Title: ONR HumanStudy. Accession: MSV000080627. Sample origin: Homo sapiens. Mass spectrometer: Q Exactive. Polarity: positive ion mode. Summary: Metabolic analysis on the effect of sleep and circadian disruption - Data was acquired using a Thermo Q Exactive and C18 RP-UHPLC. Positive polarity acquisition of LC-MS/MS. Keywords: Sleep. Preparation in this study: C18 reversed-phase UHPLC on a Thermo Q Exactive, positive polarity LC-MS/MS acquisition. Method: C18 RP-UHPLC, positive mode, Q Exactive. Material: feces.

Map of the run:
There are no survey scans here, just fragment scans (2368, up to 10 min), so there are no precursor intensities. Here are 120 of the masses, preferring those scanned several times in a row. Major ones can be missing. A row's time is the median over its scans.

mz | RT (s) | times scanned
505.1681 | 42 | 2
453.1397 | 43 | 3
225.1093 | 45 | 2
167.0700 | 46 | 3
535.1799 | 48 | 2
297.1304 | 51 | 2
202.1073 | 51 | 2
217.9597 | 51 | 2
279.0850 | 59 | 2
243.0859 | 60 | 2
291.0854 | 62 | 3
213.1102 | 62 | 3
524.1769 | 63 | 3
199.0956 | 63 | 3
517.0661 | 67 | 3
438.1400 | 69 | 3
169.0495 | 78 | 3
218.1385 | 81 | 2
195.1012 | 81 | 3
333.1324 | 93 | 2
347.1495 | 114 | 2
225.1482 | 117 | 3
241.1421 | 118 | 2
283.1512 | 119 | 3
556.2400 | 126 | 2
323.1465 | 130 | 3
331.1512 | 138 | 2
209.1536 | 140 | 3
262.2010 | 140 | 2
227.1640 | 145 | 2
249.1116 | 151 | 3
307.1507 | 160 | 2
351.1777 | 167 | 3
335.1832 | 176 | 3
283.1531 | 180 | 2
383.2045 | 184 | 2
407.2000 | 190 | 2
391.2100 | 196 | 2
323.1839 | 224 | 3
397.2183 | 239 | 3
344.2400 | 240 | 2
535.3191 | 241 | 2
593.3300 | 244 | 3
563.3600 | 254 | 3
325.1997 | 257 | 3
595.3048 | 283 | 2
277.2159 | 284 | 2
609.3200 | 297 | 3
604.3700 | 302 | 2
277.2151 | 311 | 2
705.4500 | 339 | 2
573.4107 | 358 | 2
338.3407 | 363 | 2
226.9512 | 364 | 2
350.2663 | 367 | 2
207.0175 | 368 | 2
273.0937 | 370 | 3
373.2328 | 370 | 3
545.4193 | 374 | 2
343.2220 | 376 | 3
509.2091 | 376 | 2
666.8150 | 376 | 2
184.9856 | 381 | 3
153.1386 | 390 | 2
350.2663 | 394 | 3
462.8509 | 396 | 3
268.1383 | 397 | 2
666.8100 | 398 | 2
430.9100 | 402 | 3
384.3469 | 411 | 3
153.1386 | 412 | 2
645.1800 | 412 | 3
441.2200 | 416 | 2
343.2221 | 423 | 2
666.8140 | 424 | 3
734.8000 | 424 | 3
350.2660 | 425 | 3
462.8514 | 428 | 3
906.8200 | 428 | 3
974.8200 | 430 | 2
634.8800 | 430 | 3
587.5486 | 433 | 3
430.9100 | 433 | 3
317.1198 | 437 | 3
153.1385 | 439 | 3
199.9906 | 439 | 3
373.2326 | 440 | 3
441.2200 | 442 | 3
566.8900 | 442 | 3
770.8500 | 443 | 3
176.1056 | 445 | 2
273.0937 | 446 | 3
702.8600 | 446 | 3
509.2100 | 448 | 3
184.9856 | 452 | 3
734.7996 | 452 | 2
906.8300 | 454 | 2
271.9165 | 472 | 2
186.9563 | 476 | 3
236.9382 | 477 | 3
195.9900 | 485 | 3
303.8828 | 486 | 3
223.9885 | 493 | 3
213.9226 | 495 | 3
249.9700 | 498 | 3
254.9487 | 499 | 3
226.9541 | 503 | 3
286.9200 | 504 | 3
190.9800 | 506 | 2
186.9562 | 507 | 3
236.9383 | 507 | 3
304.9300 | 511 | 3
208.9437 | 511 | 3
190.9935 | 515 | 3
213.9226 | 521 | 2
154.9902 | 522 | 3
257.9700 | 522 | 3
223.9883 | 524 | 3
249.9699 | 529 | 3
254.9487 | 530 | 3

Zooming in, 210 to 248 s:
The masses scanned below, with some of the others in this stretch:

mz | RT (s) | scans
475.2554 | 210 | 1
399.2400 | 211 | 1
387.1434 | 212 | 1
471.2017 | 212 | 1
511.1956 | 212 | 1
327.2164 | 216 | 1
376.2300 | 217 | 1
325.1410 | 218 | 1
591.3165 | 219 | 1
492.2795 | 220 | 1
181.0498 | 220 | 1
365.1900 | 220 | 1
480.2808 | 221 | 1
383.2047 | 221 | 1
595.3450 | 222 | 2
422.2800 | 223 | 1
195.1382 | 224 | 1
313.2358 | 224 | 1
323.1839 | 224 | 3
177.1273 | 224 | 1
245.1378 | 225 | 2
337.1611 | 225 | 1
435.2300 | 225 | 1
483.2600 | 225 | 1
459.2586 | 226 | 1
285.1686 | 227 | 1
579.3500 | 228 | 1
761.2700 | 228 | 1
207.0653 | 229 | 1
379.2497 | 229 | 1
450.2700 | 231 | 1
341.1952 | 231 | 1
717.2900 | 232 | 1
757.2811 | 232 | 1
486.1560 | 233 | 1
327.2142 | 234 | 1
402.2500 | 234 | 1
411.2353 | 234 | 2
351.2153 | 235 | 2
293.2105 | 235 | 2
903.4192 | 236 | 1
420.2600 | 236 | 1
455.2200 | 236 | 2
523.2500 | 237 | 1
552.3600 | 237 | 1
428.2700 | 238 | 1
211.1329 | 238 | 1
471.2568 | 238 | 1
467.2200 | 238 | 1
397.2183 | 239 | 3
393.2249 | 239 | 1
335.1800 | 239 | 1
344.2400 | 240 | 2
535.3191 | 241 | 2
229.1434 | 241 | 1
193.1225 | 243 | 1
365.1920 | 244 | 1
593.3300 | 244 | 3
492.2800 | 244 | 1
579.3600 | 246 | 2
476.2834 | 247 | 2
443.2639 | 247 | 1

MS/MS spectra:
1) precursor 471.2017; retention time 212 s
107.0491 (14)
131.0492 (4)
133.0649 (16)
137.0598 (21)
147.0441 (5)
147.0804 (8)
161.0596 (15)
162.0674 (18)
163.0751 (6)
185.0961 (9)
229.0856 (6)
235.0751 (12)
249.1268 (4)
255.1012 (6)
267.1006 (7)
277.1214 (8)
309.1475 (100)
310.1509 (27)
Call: Tentative composition C26H31O8+.
Assigned peaks: 107.0491 C7H7O+; 131.0492 C9H7O+; 133.0649 C9H9O+; 137.0598 C8H9O2+; 147.0441 C9H7O2+; 147.0804 C10H11O+; 161.0596 C10H9O2+; 163.0751 C10H11O2+; 185.0961 C13H13O+; 229.0856 C14H13O3+; 235.0751 C16H11O2+; 249.1268 C18H17O+; 255.1012 C16H15O3+; 267.1006 C17H15O3+; 277.1214 C19H17O2+; 309.1475 C20H21O3+

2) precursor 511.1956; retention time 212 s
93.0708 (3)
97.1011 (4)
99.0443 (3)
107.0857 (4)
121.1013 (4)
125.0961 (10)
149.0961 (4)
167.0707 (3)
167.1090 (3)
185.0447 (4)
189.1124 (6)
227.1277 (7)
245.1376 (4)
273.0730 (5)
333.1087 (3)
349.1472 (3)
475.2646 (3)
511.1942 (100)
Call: Ion C26H32NaO9+, likely [M+Na]+ of C26H32O9; structure open.
Assigned peaks: 93.0708 C7H9+; 97.1011 C7H13+; 99.0443 C5H7O2+; 107.0857 C8H11+; 149.0961 C10H13O+; 167.0707 C9H11O3+; 185.0447 C8H9O5+; 189.1124 C9H17O4+; 227.1277 C12H19O4+; 273.0730 C13H14NaO5+; 333.1087 C19H18NaO4+; 511.1942 precursor

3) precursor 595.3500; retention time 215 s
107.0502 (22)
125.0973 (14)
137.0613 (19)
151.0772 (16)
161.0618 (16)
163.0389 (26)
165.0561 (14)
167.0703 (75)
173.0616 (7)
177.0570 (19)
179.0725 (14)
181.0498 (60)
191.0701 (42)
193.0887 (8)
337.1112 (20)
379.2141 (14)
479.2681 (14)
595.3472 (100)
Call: Fragments with one fitting formula: 107.0502 C7H7O+. No confident formula. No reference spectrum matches.

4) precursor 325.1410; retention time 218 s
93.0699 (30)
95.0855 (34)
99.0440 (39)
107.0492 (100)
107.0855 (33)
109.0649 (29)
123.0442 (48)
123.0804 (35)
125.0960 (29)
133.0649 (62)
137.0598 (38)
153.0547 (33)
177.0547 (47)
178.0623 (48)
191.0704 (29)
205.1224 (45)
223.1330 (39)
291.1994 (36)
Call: Fragments with one fitting formula: 107.0855 C8H11+, 95.0855 C7H11+, 93.0699 C7H9+. Candidate ion formulas, none certain: C13H26O7P+, score 0.26; C20H21O4+, score 0.24. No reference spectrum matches.

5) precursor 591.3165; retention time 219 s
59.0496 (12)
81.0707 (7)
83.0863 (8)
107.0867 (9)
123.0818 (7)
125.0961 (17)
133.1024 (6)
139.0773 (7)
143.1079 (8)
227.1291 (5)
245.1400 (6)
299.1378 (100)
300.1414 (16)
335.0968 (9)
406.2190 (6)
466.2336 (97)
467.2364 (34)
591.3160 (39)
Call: Fragments with one fitting formula: 143.1079 C8H15O2+, 107.0867 C8H11+, 83.0863 C6H11+, 81.0707 C6H9+, 59.0496 C3H7O+. No confident formula. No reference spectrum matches.

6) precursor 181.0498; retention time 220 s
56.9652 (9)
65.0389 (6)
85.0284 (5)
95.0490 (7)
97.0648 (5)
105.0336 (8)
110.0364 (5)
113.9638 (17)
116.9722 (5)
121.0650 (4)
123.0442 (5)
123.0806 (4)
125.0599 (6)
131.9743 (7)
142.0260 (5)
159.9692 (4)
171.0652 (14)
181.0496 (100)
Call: Composition C9H9O4+; not identified further.

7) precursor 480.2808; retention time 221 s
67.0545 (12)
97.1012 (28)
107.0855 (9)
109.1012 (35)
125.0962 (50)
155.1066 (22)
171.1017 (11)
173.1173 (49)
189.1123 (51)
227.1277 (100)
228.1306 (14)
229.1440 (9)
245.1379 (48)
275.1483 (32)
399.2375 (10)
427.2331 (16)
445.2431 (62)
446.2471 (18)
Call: Tentative composition C22H42NO10+.
Assigned peaks: 67.0545 C5H7+; 97.1012 C7H13+; 107.0855 C8H11+; 109.1012 C8H13+; 155.1066 C9H15O2+; 171.1017 C9H15O3+; 173.1173 C9H17O3+; 189.1123 C9H17O4+; 227.1277 C12H19O4+; 229.1440 C12H21O4+; 245.1379 C12H21O5+; 275.1483 C13H23O6+; 399.2375 C21H35O7+; 427.2331 C22H35O8+ (loss of 2 H2O + NH3); 445.2431 C22H37O9+ (loss of H2O + NH3)

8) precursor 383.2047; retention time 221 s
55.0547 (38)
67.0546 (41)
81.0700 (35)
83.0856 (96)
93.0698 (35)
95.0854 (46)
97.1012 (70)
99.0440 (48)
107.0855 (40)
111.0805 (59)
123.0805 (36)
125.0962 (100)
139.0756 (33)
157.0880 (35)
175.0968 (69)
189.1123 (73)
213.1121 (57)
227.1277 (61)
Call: Fragments with one fitting formula: 107.0855 C8H11+, 97.1012 C7H13+, 95.0854 C7H11+, 93.0698 C7H9+, 83.0856 C6H11+, 81.0700 C6H9+, 67.0546 C5H7+, 55.0547 C4H7+. Candidate ion formulas, none certain: C20H31O7+, score 0.47. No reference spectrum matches.

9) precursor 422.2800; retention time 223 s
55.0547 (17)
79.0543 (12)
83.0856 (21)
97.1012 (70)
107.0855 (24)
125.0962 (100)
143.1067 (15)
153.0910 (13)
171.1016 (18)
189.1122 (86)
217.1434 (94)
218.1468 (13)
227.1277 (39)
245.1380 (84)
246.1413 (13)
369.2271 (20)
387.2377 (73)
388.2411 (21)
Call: Fragments with one fitting formula: 107.0855 C8H11+, 97.1012 C7H13+, 83.0856 C6H11+, 79.0543 C6H7+, 55.0547 C4H7+. No confident formula. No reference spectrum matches.

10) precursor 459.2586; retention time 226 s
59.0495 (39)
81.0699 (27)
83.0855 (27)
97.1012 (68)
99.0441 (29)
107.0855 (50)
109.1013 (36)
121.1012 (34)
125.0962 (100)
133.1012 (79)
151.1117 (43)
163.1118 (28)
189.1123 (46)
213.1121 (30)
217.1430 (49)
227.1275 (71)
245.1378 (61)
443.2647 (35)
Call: Tentative composition C23H39O9+. Another ion of the same compound would help confirm this.
Assigned peaks: 59.0495 C3H7O+; 81.0699 C6H9+; 83.0855 C6H11+; 97.1012 C7H13+; 99.0441 C5H7O2+; 107.0855 C8H11+; 109.1013 C8H13+; 133.1012 C10H13+; 151.1117 C10H15O+; 163.1118 C11H15O+; 189.1123 C9H17O4+; 213.1121 C11H17O4+; 217.1430 C11H21O4+; 227.1275 C12H19O4+; 245.1378 C12H21O5+

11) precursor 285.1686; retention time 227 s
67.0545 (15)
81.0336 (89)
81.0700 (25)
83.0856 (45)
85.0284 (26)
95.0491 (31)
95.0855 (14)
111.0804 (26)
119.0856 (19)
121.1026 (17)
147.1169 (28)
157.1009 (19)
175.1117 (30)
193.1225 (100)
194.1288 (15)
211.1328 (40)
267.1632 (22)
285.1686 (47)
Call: Ion C15H25O5+, likely [M+H]+ of C15H24O5; structure open. Class: Fatty Acyls.
Candidates for C15H24O5 [M+H]+, with the chance of each: O=C(CCCCCCCc1ccco1)OCC(O)CO (in silico) 0.11; CCC=CCC1C(=O)CCC1CC(=O)OCC(O)CO 0.10; other 0.79
Assigned peaks: 67.0545 C5H7+; 81.0336 C5H5O+; 81.0700 C6H9+; 83.0856 C6H11+; 85.0284 C4H5O2+; 95.0491 C6H7O+; 95.0855 C7H11+; 111.0804 C7H11O+; 119.0856 C9H11+; 147.1169 C11H15+; 157.1009 C12H13+; 175.1117 C12H15O+; 193.1225 C12H17O2+ (loss of C3H8O3); 211.1328 C12H19O3+ (loss of C3H6O2); 285.1686 precursor

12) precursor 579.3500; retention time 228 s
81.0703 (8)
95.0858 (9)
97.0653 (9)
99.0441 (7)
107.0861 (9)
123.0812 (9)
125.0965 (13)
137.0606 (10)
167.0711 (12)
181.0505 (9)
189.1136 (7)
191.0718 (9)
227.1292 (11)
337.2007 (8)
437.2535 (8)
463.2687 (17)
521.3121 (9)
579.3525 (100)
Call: Fragments with one fitting formula: 107.0861 C8H11+, 95.0858 C7H11+, 81.0703 C6H9+. No confident formula. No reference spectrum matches.

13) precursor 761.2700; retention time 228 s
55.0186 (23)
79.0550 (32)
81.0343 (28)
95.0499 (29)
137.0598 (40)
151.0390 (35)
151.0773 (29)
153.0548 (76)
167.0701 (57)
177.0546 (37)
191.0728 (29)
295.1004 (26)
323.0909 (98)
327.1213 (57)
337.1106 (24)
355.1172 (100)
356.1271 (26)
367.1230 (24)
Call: Fragments with one fitting formula: 95.0499 C6H7O+, 81.0343 C5H5O+, 79.0550 C6H7+, 55.0186 C3H3O+. No confident formula. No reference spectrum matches.

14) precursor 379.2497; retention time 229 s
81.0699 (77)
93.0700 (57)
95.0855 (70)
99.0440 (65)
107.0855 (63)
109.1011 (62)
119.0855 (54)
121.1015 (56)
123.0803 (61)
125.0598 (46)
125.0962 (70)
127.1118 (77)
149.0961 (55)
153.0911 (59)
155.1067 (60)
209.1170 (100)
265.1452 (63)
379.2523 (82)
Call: Ion C22H35O5+, likely [M+H]+ of C22H34O5; structure open.
Assigned peaks: 81.0699 C6H9+; 93.0700 C7H9+; 95.0855 C7H11+; 99.0440 C5H7O2+; 107.0855 C8H11+; 109.1011 C8H13+; 119.0855 C9H11+; 125.0598 C7H9O2+; 127.1118 C8H15O+; 149.0961 C10H13O+; 153.0911 C9H13O2+; 155.1067 C9H15O2+; 209.1170 C12H17O3+; 265.1452 C15H21O4+

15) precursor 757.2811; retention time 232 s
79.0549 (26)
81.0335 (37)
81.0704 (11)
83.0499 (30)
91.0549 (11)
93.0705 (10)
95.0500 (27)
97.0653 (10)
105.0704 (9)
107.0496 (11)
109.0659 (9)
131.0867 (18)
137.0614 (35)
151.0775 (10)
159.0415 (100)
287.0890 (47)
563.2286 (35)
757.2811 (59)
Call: Fragments with one fitting formula: 131.0867 C10H11+, 109.0659 C7H9O+, 105.0704 C8H9+, 95.0500 C6H7O+, 93.0705 C7H9+, 91.0549 C7H7+, 83.0499 C5H7O+, 81.0704 C6H9+, 79.0549 C6H7+. No confident formula. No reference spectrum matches.

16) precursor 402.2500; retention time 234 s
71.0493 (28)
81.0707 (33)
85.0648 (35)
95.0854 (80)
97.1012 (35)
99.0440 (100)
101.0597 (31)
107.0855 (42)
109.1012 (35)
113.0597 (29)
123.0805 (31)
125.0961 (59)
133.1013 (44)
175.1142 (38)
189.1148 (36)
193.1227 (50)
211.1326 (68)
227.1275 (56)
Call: Tentative composition C20H36NO7+. Another ion of the same compound would help confirm this.
Assigned peaks: 71.0493 C4H7O+; 81.0707 C6H9+; 85.0648 C5H9O+; 95.0854 C7H11+; 97.1012 C7H13+; 99.0440 C5H7O2+; 101.0597 C5H9O2+; 107.0855 C8H11+; 109.1012 C8H13+; 113.0597 C6H9O2+; 133.1013 C10H13+; 193.1227 C12H17O2+; 211.1326 C12H19O3+; 227.1275 C12H19O4+

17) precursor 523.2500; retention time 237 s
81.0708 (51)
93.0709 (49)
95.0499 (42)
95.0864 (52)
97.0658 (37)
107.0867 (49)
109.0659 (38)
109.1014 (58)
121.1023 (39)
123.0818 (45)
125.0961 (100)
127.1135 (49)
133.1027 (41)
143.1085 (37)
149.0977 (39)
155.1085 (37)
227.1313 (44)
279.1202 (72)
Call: Fragments with one fitting formula: 109.1014 C8H13+, 109.0659 C7H9O+, 107.0867 C8H11+, 97.0658 C6H9O+, 95.0864 C7H11+, 95.0499 C6H7O+, 93.0709 C7H9+, 81.0708 C6H9+. No confident formula. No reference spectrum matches.

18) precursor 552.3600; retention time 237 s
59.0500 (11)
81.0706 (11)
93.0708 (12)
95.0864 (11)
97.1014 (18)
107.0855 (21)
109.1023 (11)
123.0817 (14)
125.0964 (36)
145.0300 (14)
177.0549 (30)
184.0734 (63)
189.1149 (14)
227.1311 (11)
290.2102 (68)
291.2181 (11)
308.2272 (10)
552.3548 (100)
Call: Fragments with one fitting formula: 109.1023 C8H13+, 107.0855 C8H11+, 97.1014 C7H13+, 95.0864 C7H11+, 93.0708 C7H9+, 81.0706 C6H9+, 59.0500 C3H7O+. No confident formula. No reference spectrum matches.

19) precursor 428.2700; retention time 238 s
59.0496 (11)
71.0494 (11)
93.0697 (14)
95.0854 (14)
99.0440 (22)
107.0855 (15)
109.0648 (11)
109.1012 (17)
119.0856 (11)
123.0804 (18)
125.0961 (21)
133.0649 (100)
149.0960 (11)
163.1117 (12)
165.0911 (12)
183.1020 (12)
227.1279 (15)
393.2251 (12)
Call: Fragments with one fitting formula: 119.0856 C9H11+, 109.1012 C8H13+, 107.0855 C8H11+, 95.0854 C7H11+, 93.0697 C7H9+, 59.0496 C3H7O+. No confident formula. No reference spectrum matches.

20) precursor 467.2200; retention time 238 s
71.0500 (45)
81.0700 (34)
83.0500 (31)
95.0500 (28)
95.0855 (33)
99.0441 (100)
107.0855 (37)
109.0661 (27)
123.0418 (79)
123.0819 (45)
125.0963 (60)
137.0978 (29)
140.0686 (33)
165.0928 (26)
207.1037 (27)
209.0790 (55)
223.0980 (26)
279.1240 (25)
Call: Fragments with one fitting formula: 107.0855 C8H11+, 95.0855 C7H11+, 95.0500 C6H7O+, 83.0500 C5H7O+, 81.0700 C6H9+, 71.0500 C4H7O+. No confident formula. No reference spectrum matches.

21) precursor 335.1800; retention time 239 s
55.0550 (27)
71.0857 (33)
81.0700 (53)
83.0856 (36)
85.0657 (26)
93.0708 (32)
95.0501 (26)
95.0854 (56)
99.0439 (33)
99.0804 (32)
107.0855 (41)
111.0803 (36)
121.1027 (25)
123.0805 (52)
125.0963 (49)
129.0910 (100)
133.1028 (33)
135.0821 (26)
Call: Fragments with one fitting formula: 107.0855 C8H11+, 95.0854 C7H11+, 95.0501 C6H7O+, 93.0708 C7H9+, 85.0657 C5H9O+, 83.0856 C6H11+, 81.0700 C6H9+, 71.0857 C5H11+, 55.0550 C4H7+. No confident formula. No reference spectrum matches.

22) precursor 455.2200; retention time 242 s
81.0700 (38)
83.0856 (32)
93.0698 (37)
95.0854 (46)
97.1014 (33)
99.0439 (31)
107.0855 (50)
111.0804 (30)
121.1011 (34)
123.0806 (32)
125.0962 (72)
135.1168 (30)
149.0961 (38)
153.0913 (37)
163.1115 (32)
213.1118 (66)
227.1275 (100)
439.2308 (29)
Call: Fragments with one fitting formula: 135.1168 C10H15+, 107.0855 C8H11+, 97.1014 C7H13+, 95.0854 C7H11+, 93.0698 C7H9+, 83.0856 C6H11+, 81.0700 C6H9+. Candidate ion formulas, none certain: C30H31O4+, score 0.44. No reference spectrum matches.

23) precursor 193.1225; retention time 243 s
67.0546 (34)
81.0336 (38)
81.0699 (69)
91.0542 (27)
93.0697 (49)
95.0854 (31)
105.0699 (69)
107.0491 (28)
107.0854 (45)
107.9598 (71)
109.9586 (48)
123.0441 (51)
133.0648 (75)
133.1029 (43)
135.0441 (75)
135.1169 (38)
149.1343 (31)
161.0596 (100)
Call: Composition C12H17O2+; not identified further.
Assigned peaks: 67.0546 C5H7+; 81.0336 C5H5O+; 81.0699 C6H9+; 91.0542 C7H7+; 93.0697 C7H9+; 95.0854 C7H11+ (loss of C5H6O2); 105.0699 C8H9+ (loss of C4H8O2); 107.0491 C7H7O+ (loss of C5H10O); 107.0854 C8H11+ (loss of C4H6O2); 123.0441 C7H7O2+ (loss of C5H10); 133.0648 C9H9O+ (loss of C3H8O); 135.0441 C8H7O2+ (loss of C4H10); 135.1169 C10H15+ (loss of C2H2O2)

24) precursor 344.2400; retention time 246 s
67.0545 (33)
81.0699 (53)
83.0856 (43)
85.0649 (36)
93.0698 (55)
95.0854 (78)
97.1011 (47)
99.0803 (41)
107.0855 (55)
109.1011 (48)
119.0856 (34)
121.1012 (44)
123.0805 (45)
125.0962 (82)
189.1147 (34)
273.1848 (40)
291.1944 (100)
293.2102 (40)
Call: Tentative composition C18H34NO5+. A better scan would help confirm this.
Assigned peaks: 67.0545 C5H7+; 81.0699 C6H9+; 83.0856 C6H11+; 85.0649 C5H9O+; 93.0698 C7H9+; 95.0854 C7H11+; 97.1011 C7H13+; 99.0803 C6H11O+; 107.0855 C8H11+; 109.1011 C8H13+; 119.0856 C9H11+; 273.1848 C18H25O2+; 291.1944 C18H27O3+ (loss of 2 H2O + NH3)

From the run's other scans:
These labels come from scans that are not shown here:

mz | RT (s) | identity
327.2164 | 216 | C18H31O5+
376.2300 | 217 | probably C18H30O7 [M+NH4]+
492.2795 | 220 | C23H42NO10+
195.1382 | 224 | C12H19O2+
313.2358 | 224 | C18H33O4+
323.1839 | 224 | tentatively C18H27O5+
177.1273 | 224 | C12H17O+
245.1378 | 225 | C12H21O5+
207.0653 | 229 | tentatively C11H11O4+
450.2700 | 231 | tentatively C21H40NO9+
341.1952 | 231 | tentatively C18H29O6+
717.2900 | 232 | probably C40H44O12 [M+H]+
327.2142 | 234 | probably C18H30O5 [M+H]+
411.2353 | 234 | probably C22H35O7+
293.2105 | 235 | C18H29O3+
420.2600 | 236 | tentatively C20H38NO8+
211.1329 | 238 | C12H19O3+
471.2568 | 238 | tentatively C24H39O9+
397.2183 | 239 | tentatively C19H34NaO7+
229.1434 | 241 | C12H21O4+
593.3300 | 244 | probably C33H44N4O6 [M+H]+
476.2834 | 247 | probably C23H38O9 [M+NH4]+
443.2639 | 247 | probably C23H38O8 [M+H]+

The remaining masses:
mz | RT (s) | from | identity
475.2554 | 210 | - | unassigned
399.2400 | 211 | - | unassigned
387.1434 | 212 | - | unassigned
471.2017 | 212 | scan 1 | tentatively C26H31O8+
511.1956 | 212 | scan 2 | probably C26H32O9 [M+Na]+
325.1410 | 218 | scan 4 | unassigned
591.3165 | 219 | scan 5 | unassigned
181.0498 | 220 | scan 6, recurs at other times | probably C9H9O4+ (perhaps background, or a peak's tail)
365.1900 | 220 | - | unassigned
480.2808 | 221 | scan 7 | tentatively C22H42NO10+
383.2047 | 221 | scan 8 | unassigned
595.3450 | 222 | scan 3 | unassigned
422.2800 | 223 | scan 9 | unassigned
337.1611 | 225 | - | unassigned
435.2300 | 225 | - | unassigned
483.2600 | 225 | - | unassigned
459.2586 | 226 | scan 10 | tentatively C23H39O9+
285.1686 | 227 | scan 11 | probably C15H24O5 [M+H]+
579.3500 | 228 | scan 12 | unassigned
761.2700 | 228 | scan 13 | unassigned
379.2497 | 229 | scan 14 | probably C22H34O5 [M+H]+
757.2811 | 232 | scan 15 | unassigned
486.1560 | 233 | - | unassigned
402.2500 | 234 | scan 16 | tentatively C20H36NO7+
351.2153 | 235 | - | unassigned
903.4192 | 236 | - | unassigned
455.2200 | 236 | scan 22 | unassigned
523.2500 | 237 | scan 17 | unassigned
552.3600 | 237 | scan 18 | unassigned
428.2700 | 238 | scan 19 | unassigned
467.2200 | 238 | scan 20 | unassigned
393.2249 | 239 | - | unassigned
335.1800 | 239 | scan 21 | unassigned
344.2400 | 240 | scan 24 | tentatively C18H34NO5+
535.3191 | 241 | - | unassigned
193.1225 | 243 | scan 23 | C12H17O2+
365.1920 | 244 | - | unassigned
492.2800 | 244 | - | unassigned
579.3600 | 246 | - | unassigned